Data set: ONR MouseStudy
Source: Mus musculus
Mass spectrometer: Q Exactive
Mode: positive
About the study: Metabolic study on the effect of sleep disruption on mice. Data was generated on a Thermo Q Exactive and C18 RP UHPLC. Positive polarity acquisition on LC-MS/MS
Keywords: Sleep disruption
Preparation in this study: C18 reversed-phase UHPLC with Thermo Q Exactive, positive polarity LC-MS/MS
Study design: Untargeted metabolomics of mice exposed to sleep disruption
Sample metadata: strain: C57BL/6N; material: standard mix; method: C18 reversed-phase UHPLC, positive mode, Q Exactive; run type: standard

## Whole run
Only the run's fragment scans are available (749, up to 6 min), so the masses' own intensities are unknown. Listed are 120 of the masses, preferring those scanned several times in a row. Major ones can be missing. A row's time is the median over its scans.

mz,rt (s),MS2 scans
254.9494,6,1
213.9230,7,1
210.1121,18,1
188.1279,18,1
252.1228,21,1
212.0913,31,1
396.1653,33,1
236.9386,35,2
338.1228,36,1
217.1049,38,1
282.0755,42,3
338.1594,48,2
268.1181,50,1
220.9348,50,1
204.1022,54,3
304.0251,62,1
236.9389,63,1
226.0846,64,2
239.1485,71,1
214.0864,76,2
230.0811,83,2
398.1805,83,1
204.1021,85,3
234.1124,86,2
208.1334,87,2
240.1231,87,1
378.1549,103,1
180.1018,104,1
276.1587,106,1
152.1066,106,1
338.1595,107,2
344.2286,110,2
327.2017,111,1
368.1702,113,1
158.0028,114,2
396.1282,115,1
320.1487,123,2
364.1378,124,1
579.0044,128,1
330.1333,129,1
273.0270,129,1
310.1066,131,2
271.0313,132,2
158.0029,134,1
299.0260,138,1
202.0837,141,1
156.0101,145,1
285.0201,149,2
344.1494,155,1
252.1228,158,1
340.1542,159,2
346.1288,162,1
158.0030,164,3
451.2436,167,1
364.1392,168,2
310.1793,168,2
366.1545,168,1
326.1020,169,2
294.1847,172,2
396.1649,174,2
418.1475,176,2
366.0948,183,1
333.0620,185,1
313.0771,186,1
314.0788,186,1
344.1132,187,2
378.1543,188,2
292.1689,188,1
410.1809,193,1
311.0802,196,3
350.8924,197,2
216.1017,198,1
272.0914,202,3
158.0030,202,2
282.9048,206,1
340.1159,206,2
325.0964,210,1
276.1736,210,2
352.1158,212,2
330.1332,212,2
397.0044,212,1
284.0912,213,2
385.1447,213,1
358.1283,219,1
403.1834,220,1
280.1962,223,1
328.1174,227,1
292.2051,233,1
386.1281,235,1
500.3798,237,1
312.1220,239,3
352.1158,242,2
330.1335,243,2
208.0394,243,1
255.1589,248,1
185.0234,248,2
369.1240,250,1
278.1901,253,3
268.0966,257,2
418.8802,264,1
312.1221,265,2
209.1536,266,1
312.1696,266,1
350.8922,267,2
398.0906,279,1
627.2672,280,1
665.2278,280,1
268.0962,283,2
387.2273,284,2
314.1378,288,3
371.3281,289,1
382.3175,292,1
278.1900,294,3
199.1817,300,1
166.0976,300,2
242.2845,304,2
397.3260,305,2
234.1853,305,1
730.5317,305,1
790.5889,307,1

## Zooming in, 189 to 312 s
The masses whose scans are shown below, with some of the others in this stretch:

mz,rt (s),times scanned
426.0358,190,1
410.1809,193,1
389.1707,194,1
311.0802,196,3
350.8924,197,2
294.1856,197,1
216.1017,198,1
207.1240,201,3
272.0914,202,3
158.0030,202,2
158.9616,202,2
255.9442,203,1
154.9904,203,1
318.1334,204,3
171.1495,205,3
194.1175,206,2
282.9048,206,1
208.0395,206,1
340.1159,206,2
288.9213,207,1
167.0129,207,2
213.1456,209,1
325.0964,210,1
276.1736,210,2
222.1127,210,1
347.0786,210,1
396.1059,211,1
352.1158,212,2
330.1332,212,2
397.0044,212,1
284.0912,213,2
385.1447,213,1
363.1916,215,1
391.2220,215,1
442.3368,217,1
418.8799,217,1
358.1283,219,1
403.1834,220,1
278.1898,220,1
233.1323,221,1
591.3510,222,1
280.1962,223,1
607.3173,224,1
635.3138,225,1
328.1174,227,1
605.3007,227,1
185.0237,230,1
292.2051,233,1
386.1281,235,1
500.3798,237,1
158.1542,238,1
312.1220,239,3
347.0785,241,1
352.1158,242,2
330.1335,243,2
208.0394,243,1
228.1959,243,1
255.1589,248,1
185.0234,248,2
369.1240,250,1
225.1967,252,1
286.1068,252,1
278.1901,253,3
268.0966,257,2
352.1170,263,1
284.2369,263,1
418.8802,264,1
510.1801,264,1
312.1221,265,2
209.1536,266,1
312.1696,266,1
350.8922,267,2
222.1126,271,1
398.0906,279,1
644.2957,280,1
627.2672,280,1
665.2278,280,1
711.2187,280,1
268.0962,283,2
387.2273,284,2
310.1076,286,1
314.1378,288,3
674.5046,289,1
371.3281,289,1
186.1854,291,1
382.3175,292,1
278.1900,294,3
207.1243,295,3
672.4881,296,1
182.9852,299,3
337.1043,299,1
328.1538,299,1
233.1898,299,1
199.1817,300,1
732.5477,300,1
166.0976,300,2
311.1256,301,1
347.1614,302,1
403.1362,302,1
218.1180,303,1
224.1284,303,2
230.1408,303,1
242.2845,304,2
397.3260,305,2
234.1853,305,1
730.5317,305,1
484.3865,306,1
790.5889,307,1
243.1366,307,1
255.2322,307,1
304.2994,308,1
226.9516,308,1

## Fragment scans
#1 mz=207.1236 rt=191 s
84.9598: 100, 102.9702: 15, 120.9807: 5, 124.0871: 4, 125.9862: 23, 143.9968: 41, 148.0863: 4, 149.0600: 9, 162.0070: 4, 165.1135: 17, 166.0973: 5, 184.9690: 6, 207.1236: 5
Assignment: Ion formula probably C10H15N4O+. This spectrum alone may not be enough to confirm it. Much of the strong signal is not assigned to this ion.

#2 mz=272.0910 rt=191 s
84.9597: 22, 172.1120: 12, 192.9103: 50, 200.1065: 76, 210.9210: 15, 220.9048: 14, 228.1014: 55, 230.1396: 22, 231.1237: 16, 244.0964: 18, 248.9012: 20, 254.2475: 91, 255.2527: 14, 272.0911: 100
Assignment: Ion formula probably C15H14NO4+. A better scan would help confirm this.

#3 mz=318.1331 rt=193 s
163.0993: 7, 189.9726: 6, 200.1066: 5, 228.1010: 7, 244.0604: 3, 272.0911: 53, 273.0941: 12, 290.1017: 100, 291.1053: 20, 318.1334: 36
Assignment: C17H20NO5+; most likely C17H19NO5 as [M+H]+. No structure assigned.
Fragment ions: 318.1334: C17H20NO5+ (precursor); 290.1017: C15H16NO5+ loss of C2H4; 272.0911: C15H14NO4+ loss of C2H6O; 228.1010: C14H14NO2+ loss of C3H6O3; 200.1066: C13H14NO+

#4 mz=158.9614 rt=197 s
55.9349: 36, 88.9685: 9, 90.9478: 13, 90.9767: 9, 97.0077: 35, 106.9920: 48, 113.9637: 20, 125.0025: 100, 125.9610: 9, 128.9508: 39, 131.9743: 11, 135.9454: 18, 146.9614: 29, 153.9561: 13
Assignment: Likely salt cluster ion.

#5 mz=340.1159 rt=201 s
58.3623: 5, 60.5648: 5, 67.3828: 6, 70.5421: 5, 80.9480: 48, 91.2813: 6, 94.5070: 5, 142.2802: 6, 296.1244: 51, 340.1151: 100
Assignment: Ion formula probably C17H19NNaO5+. Another ion of the same compound would help confirm this.

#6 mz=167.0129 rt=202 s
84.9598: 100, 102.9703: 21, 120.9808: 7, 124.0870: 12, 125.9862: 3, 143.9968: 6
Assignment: Likely inorganic or metal-containing ion.

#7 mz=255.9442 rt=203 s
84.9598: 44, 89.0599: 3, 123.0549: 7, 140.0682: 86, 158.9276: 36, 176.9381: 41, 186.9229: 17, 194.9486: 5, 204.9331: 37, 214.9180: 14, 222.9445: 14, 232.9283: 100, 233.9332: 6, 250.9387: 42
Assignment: Likely inorganic or metal-containing ion.

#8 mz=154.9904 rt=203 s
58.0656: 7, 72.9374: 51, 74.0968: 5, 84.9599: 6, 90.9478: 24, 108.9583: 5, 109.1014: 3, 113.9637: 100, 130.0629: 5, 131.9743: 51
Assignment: Likely inorganic or metal-containing ion.

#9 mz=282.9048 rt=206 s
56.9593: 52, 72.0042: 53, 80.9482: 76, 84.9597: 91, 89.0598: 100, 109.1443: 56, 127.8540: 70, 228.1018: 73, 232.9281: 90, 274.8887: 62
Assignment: Likely inorganic or metal-containing ion.

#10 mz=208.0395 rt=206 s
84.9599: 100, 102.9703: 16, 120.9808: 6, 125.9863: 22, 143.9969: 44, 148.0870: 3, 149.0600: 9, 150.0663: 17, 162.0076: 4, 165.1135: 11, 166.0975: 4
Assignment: Likely inorganic or metal-containing ion.

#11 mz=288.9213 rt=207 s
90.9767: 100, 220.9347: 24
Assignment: Likely inorganic or metal-containing ion.

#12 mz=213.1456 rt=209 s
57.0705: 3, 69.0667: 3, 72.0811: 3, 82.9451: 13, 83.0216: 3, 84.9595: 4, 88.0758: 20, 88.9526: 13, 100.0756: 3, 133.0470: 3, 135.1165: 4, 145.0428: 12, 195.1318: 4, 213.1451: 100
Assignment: Ion formula C10H22NaO3+; adduct and structure open. Another ion of the same compound would help confirm this.

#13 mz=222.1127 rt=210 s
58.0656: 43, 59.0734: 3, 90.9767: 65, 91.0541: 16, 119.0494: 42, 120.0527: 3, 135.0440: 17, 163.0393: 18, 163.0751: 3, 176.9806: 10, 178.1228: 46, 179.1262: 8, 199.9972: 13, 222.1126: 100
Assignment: Ion formula C12H16NO3+; adduct and structure open.
Possible structures for C12H16NO3 [M]+ (probability): 0.09 C[N+](C)(C)CC(=O)c1ccc(C(=O)O)cc1 (in silico); 0.07 C[N+](C)(C)C(C(=O)O)C(=O)c1ccccc1 (in silico); 0.84 something else
Fragment ions: 222.1126: C12H16NO3+ (precursor); 178.1228: C11H16NO+ loss of CO2; 163.0751: C10H11O2+ loss of C2H5NO; 163.0393: C9H7O3+ loss of C3H9N; 135.0440: C8H7O2+ loss of C4H9NO; 119.0494: C8H7O+; 91.0541: C7H7+; 58.0656: C3H8N+

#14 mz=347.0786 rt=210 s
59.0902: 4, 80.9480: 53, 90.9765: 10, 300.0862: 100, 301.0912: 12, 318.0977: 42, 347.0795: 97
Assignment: Ion formula C13H16N4NaO4S+; adduct and structure open. Another ion of the same compound would help confirm this.

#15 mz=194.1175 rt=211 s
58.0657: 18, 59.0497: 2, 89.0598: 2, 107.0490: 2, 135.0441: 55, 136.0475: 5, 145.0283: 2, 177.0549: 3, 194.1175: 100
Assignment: Tentatively (4-carboxyphenyl)methyl-trimethylazanium, C[N+](C)(C)Cc1ccc(C(=O)O)cc1 (C11H16NO2, [M]+).
Possible structures for C11H16NO2 [M]+ (probability): 0.56 (4-carboxyphenyl)methyl-trimethylazanium, C[N+](C)(C)Cc1ccc(C(=O)O)cc1; 0.06 (3-carboxyphenyl)methyl-trimethylazanium, C[N+](C)(C)Cc1cccc(C(=O)O)c1; 0.38 something else
Fragment ions: 194.1175: C11H16NO2+ (precursor); 135.0441: C8H7O2+ loss of C3H9N; 107.0490: C7H7O+ loss of C4H9NO; 58.0657: C3H8N+

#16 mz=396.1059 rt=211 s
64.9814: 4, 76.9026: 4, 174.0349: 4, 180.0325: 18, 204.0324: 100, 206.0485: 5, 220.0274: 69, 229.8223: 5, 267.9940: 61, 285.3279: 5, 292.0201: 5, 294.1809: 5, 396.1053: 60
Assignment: Ion formula probably C19H19NNaO7+. Another ion of the same compound would help confirm this. Much of the strong signal is not assigned to this ion.

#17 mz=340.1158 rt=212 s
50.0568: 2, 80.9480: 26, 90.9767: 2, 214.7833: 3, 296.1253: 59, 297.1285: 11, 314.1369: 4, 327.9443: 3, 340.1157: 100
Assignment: C17H19NNaO5+; most likely C17H19NO5 as [M+Na]+. No structure assigned. Another ion of the same compound would help confirm this.
Fragment ions: 340.1157: C17H19NNaO5+ (precursor); 296.1253: C16H19NNaO3+ loss of CO2

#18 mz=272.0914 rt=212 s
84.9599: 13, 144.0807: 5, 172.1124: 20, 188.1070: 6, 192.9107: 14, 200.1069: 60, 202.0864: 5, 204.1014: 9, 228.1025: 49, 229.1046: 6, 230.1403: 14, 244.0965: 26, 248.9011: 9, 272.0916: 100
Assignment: Ion formula probably C15H14NO4+.
Fragment ions: 272.0916: C15H14NO4+ (precursor); 244.0965: C14H14NO3+ loss of CO; 228.1025: C14H14NO2+ loss of CO2; 202.0864: C12H12NO2+ loss of C3H2O2; 200.1069: C13H14NO+ loss of C2O3; 188.1070: C12H14NO+ loss of C3O3; 172.1124: C12H14N+ loss of C3O4; 144.0807: C10H10N+

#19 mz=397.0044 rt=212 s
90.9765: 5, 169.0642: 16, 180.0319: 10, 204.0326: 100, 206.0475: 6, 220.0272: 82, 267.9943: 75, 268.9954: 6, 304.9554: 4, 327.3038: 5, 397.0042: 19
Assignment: C14H11Cl2N6O2S+; most likely C14H10Cl2N6O2S as [M+H]+. No structure assigned. Likely class: Benzene and substituted derivatives.
Fragment ions: 397.0042: C14H11Cl2N6O2S+ (precursor); 220.0272: C10H7ClN3O+; 206.0475: C10H9ClN3+; 180.0319: C8H7ClN3+

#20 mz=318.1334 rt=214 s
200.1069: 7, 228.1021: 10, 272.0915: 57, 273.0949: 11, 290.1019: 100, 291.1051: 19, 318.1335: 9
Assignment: C17H20NO5+; most likely C17H19NO5 as [M+H]+. No structure assigned.
Fragment ions: 318.1335: C17H20NO5+ (precursor); 290.1019: C15H16NO5+ loss of C2H4; 272.0915: C15H14NO4+ loss of C2H6O; 228.1021: C14H14NO2+ loss of C3H6O3; 200.1069: C13H14NO+

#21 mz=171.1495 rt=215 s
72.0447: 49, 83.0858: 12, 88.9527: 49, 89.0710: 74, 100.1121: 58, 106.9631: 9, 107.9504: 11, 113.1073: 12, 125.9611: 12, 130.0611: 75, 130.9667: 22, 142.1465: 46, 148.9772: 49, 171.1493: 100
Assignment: C9H19N2O+; most likely C9H18N2O as [M+H]+. No structure assigned.
Fragment ions: 171.1493: C9H19N2O+ (precursor); 113.1073: C6H13N2+ loss of C3H6O; 100.1121: C6H14N+ loss of C3H5NO; 89.0710: C3H9N2O+ loss of C6H10; 83.0858: C6H11+ loss of C3H8N2O; 72.0447: C3H6NO+ loss of C6H13N

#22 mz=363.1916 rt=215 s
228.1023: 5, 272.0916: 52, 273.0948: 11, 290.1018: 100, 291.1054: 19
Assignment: Ranked ion formulas (unconfirmed): C19H27N2O5+ 0.12.

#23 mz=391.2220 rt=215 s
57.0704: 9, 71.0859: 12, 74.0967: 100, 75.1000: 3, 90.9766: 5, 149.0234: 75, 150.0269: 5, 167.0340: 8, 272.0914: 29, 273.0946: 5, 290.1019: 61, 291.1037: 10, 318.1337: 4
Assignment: Ion formula probably C24H32NaO3+. Another ion of the same compound would help confirm this. Much of the strong signal is not assigned to this ion.

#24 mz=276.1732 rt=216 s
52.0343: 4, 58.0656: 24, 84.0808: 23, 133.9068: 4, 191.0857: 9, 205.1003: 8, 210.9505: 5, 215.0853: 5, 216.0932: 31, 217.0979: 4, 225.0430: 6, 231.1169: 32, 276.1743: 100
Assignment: Likely cyclobenzaprine, CN(C)CCC=C1c2ccccc2C=Cc2ccccc21 (C20H21N, [M+H]+). Likely class: Dibenzocycloheptenes.
Possible structures for C20H21N [M+H]+ (probability): 0.73 cyclobenzaprine, CN(C)CCC=C1c2ccccc2C=Cc2ccccc21; 0.27 something else
Fragment ions: 276.1743: C20H22N+ (precursor); 231.1169: C18H15+ loss of C2H7N; 216.0932: C17H12+•; 205.1003: C16H13+ (*C=C1c2ccccc2C=Cc2ccccc21); 191.0857: C15H11+ loss of C5H11N; 84.0808: C5H10N+; 58.0656: C3H8N+ dimethyliminium

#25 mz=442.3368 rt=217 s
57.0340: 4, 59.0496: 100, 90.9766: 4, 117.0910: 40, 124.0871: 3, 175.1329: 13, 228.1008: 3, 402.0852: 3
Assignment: Likely PPG (7), CC(O)COC(C)COC(C)COC(C)COC(C)COC(C)COC(C)CO (C21H44O8, [M+NH4]+). Likely class: Organooxygen compounds.
Possible structures for C21H44O8 [M+NH4]+ (probability): 0.84 PPG (7), CC(O)COC(C)COC(C)COC(C)COC(C)COC(C)COC(C)CO; 0.03 CC(O)COCC(C)OCC(C)OCC(C)OCC(C)OCC(C)OCC(C)O; 0.13 something else
Fragment ions: 175.1329: C9H19O3+; 117.0910: C6H13O2+; 59.0496: C3H7O+; 57.0340: C3H5O+

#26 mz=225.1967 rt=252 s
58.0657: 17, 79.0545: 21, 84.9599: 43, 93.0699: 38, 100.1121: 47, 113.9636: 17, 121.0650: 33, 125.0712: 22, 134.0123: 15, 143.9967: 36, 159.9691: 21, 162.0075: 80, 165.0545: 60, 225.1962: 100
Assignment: Ion formula C13H25N2O+; adduct and structure open. A better scan would help confirm this.

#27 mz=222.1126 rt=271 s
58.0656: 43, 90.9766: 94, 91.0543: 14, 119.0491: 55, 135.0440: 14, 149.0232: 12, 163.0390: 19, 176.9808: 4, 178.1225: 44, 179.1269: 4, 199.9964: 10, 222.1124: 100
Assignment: Ion formula C12H16NO3+; adduct and structure open.
Possible structures for C12H16NO3 [M]+ (probability): 0.09 C[N+](C)(C)CC(=O)c1ccc(C(=O)O)cc1 (in silico); 0.07 C[N+](C)(C)C(C(=O)O)C(=O)c1ccccc1 (in silico); 0.84 something else
Fragment ions: 222.1124: C12H16NO3+ (precursor); 178.1225: C11H16NO+ loss of CO2; 163.0390: C9H7O3+ loss of C3H9N; 149.0232: C8H5O3+ loss of C4H11N; 135.0440: C8H7O2+ loss of C4H9NO; 119.0491: C8H7O+; 91.0543: C7H7+; 58.0656: C3H8N+

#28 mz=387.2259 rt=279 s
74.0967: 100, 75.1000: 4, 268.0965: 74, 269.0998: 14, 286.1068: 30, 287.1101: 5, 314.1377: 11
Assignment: C22H31N2O4+; most likely C22H30N2O4 as [M+H]+. No structure assigned.
Fragment ions: 314.1377: C18H20NO4+ loss of C4H11N; 286.1068: C16H16NO4+; 74.0967: C4H12N+

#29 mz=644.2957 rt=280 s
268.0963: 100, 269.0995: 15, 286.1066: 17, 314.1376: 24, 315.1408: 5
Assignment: Likely Coumarin 314, CCOC(=O)c1cc2cc3c4c(c2oc1=O)CCCN4CCC3 (C18H19NO4, [2M+NH4]+). Likely class: Coumarins and derivatives. Another ion of the same compound would help confirm this.
Fragment ions: 314.1376: C18H20NO4+; 286.1066: C16H16NO4+ (*OC(=O)c1cc2cc3c4c(c2oc1=O)CCCN4CCC3); 268.0963: C16H14NO3+ (*C(=O)c1cc2cc3c4c(c2oc1=O)CCCN4CCC3)

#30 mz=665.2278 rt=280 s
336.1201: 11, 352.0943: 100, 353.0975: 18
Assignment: Appears at about the same time as scan 29, and the two masses fit one molecule, C18H19NO4, as [2M+NH4]+ there and [2M+K]+ here. From this scan alone: Ranked ion formulas (unconfirmed): C28H41O18+ 0.43.

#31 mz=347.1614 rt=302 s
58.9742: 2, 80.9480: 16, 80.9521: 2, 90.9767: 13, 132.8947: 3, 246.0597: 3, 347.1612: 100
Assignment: Ion formula probably C18H28KO4+. Another ion of the same compound would help confirm this.

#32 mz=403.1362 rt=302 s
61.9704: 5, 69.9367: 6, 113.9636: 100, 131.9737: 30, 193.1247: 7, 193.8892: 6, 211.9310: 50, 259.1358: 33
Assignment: Likely iron adduct ion: FeC16H31N2O4S+.

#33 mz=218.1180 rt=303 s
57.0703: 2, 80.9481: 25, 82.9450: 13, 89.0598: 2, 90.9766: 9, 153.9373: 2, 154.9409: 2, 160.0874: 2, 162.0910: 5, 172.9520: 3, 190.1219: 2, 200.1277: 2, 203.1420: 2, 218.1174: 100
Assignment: Unassigned.

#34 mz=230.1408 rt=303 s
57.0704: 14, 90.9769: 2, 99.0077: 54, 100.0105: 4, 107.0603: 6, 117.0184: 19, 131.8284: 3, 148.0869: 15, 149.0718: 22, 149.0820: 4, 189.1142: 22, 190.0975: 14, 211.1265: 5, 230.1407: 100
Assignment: Ion formula probably C12H16N5+. A better scan would help confirm this.

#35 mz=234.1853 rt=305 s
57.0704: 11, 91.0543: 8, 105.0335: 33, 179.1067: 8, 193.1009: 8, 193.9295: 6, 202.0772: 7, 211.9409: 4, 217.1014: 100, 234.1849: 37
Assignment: Ion formula probably C15H24NO+. Much of the strong signal is not assigned to this ion.

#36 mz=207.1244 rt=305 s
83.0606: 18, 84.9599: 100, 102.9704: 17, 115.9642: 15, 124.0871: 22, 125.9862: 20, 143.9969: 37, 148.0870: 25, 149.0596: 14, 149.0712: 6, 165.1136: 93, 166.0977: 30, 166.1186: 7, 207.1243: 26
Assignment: Ion formula C10H15N4O+; adduct and structure open.

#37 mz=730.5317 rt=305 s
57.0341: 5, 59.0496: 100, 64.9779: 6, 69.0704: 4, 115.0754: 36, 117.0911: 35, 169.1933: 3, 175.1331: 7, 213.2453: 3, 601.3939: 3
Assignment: Ion formula probably C36H76NO13+.
Possible structures for C36H72O13 [M+NH4]+ (probability): 0.12 CC(O)COC(C)COC(C)COC(C)COC(C)COC(C)COC(C)COC(C)COC(C)COC(C)COC(C)COCC1CO1 (in silico); 0.88 something else
Fragment ions: 175.1331: C9H19O3+; 117.0911: C6H13O2+; 115.0754: C6H11O2+; 59.0496: C3H7O+; 57.0341: C3H5O+

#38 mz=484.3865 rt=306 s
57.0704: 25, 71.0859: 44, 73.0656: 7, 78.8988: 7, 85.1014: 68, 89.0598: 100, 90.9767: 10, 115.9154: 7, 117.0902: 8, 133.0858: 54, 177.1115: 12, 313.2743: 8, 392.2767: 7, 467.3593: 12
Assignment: [M+NH4]+ of C24H50O8; a weak lead is CCCCCCCCCCOCCOCCOCCOCCOCCOCCOCCO or something close to it. Likely class: Organooxygen compounds.
Fragment ions: 467.3593: C24H51O8+ loss of NH3; 177.1115: C8H17O4+; 133.0858: C6H13O3+; 117.0902: C6H13O2+; 89.0598: C4H9O2+; 85.1014: C6H13+; 73.0656: C4H9O+; 71.0859: C5H11+; 57.0704: C4H9+

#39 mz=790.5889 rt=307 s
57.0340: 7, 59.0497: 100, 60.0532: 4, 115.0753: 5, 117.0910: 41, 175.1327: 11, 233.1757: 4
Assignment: Likely CC(O)COC(C)COC(C)COC(C)COC(C)COC(C)COC(C)COC(C)COC(C)COC(C)COC(C)COC(C)COC(C)CO (C39H80O14, [M+NH4]+). Likely class: Organooxygen compounds.
Possible structures for C39H80O14 [M+NH4]+ (probability): 0.77 CC(O)COC(C)COC(C)COC(C)COC(C)COC(C)COC(C)COC(C)COC(C)COC(C)COC(C)COC(C)COC(C)CO; 0.23 something else
Fragment ions: 233.1757: C12H25O4+; 175.1327: C9H19O3+; 117.0910: C6H13O2+; 115.0753: C6H11O2+; 59.0497: C3H7O+; 57.0340: C3H5O+

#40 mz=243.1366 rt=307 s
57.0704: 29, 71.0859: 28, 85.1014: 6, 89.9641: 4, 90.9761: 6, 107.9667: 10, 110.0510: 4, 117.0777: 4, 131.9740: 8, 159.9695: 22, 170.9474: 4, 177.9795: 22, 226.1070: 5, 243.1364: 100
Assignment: Ion formula C14H20NaO2+; adduct and structure open. Another ion of the same compound would help confirm this.

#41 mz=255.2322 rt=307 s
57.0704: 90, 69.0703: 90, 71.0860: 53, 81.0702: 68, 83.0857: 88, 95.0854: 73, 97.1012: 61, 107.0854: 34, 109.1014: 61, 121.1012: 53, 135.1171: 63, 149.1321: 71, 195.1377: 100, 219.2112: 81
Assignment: Ion formula C16H31O2+; adduct and structure open. Likely class: Fatty Acyls.
Fragment ions: 219.2112: C16H27+ loss of 2 H2O; 135.1171: C10H15+; 121.1012: C9H13+; 109.1014: C8H13+; 107.0854: C8H11+; 97.1012: C7H13+; 95.0854: C7H11+; 83.0857: C6H11+; 81.0702: C6H9+; 71.0860: C5H11+; 69.0703: C5H9+; 57.0704: C4H9+

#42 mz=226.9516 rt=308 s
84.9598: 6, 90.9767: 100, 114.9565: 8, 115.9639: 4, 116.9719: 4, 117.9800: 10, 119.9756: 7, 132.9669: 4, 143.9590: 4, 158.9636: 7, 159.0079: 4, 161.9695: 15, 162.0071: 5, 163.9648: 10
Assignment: Likely salt cluster ion.

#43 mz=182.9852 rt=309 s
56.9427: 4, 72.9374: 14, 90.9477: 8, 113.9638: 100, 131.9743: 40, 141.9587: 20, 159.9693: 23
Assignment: Likely inorganic or metal-containing ion.

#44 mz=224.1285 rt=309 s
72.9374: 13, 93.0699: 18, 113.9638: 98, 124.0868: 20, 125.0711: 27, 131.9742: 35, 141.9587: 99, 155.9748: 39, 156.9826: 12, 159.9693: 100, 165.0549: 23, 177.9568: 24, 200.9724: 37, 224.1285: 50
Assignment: Ion formula probably C12H18NO3+. This spectrum alone may not be enough to confirm it. Much of the strong signal is not assigned to this ion.

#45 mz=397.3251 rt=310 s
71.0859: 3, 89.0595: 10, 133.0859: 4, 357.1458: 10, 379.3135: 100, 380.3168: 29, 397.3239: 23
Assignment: Ranked ion formulas (unconfirmed): C23H45N2OS+ 0.11. Mass differences fit H2O to 379.3135.

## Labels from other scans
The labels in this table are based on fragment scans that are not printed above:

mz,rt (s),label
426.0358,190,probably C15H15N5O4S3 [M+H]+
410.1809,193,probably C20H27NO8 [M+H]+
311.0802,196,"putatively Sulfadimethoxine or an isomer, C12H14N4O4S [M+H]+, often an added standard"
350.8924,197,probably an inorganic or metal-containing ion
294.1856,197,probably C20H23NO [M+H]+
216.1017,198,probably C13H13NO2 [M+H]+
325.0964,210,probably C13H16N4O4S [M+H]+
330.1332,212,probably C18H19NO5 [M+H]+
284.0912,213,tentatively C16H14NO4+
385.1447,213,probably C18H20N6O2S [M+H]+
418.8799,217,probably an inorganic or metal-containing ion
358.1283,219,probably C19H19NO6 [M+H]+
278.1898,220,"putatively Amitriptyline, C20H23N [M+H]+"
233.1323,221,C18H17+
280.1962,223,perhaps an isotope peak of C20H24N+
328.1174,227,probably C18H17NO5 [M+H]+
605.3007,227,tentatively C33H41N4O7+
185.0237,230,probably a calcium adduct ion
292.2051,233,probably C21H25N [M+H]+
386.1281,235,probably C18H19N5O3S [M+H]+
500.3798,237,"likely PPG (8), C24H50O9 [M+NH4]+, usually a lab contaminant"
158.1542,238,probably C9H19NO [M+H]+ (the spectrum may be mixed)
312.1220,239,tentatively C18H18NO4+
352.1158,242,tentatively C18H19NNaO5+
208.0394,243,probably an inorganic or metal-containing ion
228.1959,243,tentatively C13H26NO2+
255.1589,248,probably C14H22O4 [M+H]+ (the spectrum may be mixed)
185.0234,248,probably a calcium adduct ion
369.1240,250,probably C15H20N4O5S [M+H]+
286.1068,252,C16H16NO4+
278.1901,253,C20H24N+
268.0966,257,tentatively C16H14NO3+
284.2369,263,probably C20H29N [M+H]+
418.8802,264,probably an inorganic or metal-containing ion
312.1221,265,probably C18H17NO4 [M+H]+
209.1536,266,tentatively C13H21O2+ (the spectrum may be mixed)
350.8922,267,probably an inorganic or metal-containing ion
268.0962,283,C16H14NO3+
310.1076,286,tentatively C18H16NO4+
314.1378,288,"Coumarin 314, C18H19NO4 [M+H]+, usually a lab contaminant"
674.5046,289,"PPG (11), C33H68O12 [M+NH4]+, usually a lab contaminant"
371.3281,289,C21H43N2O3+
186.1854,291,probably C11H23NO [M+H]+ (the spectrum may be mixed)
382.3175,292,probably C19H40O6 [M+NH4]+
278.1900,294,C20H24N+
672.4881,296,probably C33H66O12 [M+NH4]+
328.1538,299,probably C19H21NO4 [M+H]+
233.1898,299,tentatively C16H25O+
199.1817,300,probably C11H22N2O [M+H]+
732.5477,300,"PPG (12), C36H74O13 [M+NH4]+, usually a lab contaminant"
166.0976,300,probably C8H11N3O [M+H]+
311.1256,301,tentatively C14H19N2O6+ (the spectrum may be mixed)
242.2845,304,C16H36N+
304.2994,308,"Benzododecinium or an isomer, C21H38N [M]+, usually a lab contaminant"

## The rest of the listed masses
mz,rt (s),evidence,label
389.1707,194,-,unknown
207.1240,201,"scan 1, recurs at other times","tentatively C10H15N4O+ (the spectrum may be mixed) (perhaps background, or a peak's tail)"
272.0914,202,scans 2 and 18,tentatively C15H14NO4+
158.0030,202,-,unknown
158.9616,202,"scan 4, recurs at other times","probably a salt cluster ion (perhaps background, or a peak's tail)"
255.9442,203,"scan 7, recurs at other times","probably an inorganic or metal-containing ion (perhaps background, or a peak's tail)"
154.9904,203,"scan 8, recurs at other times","probably an inorganic or metal-containing ion (perhaps background, or a peak's tail)"
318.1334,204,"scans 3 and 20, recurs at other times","probably C17H19NO5 [M+H]+ (perhaps background, or a peak's tail)"
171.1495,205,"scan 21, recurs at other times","probably C9H18N2O [M+H]+ (perhaps background, or a peak's tail)"
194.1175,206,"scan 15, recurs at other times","tentatively (4-carboxyphenyl)methyl-trimethylazanium, C11H16NO2 [M]+, usually a lab contaminant (perhaps background, or a peak's tail)"
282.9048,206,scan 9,probably an inorganic or metal-containing ion
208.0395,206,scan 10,probably an inorganic or metal-containing ion
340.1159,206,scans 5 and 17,probably C17H19NO5 [M+Na]+
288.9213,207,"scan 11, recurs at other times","probably an inorganic or metal-containing ion (perhaps background, or a peak's tail)"
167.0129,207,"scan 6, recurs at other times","probably an inorganic or metal-containing ion (perhaps background, or a peak's tail)"
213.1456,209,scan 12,probably C10H22NaO3+
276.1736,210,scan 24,"likely cyclobenzaprine, C20H21N [M+H]+"
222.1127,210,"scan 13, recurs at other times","C12H16NO3+ (perhaps background, or a peak's tail)"
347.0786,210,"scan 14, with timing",probably [M+Na]+ of the molecule that gives 325.0964 (C13H16N4O4S)
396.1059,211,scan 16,tentatively C19H19NNaO7+ (the spectrum may be mixed)
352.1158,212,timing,probably [M+Na]+ of the molecule that gives 330.1332 (C18H19NO5)
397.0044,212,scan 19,probably C14H10Cl2N6O2S [M+H]+
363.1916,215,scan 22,unknown
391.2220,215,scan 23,tentatively C24H32NaO3+ (the spectrum may be mixed)
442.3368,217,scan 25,"likely PPG (7), C21H44O8 [M+NH4]+, usually a lab contaminant"
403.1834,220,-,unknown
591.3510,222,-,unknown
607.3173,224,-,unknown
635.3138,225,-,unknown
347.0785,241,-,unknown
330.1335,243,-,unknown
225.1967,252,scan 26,probably C13H25N2O+
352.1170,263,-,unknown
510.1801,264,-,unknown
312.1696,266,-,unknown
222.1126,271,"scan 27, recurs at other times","C12H16NO3+ (perhaps background, or a peak's tail)"
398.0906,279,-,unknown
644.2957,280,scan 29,"likely Coumarin 314, C18H19NO4 [2M+NH4]+, usually a lab contaminant"
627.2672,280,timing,"probably [2M+H]+ of the molecule that gives 644.2957 (likely Coumarin 314), usually a lab contaminant"
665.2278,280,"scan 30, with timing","probably [2M+K]+ of the molecule that gives 644.2957 (likely Coumarin 314), usually a lab contaminant"
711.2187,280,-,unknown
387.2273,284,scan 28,probably C22H30N2O4 [M+H]+
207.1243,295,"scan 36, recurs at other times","probably C10H15N4O+ (perhaps background, or a peak's tail)"
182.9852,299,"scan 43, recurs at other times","probably an inorganic or metal-containing ion (perhaps background, or a peak's tail)"
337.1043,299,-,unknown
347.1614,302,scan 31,tentatively C18H28KO4+
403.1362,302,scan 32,probably an iron adduct ion
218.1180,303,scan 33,unknown
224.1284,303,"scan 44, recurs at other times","tentatively C12H18NO3+ (the spectrum may be mixed) (perhaps background, or a peak's tail)"
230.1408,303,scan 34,tentatively C12H16N5+
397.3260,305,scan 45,unknown
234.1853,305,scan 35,tentatively C15H24NO+ (the spectrum may be mixed)
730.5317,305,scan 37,tentatively C36H76NO13+
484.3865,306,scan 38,"tentatively CCCCCCCCCCOCCOCCOCCOCCOCCOCCOCCO or an isomer, C24H50O8 [M+NH4]+, usually a lab contaminant"
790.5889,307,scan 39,"likely CC(O)COC(C)COC(C)COC(C)COC(C)COC(C)COC(C)COC(C)COC(C)COC(C)COC(C)COC(C)COC(C)CO, C39H80O14 [M+NH4]+, usually a lab contaminant"
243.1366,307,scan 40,probably C14H20NaO2+
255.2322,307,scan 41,C16H31O2+
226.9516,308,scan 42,probably a salt cluster ion

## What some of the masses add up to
- At 210 s, 2 masses probably come from one molecule, C13H16N4O4S: 325.0964 [M+H]+ and 347.0786 [M+Na]+.
- At 212 s, 2 masses probably come from one molecule, C18H19NO5: 330.1332 [M+H]+ and 352.1158 [M+Na]+.
- At 280 s, 3 masses probably come from one molecule, likely Coumarin 314 (C18H19NO4), usually a lab contaminant: 644.2957 [2M+NH4]+, 627.2672 [2M+H]+ and 665.2278 [2M+K]+.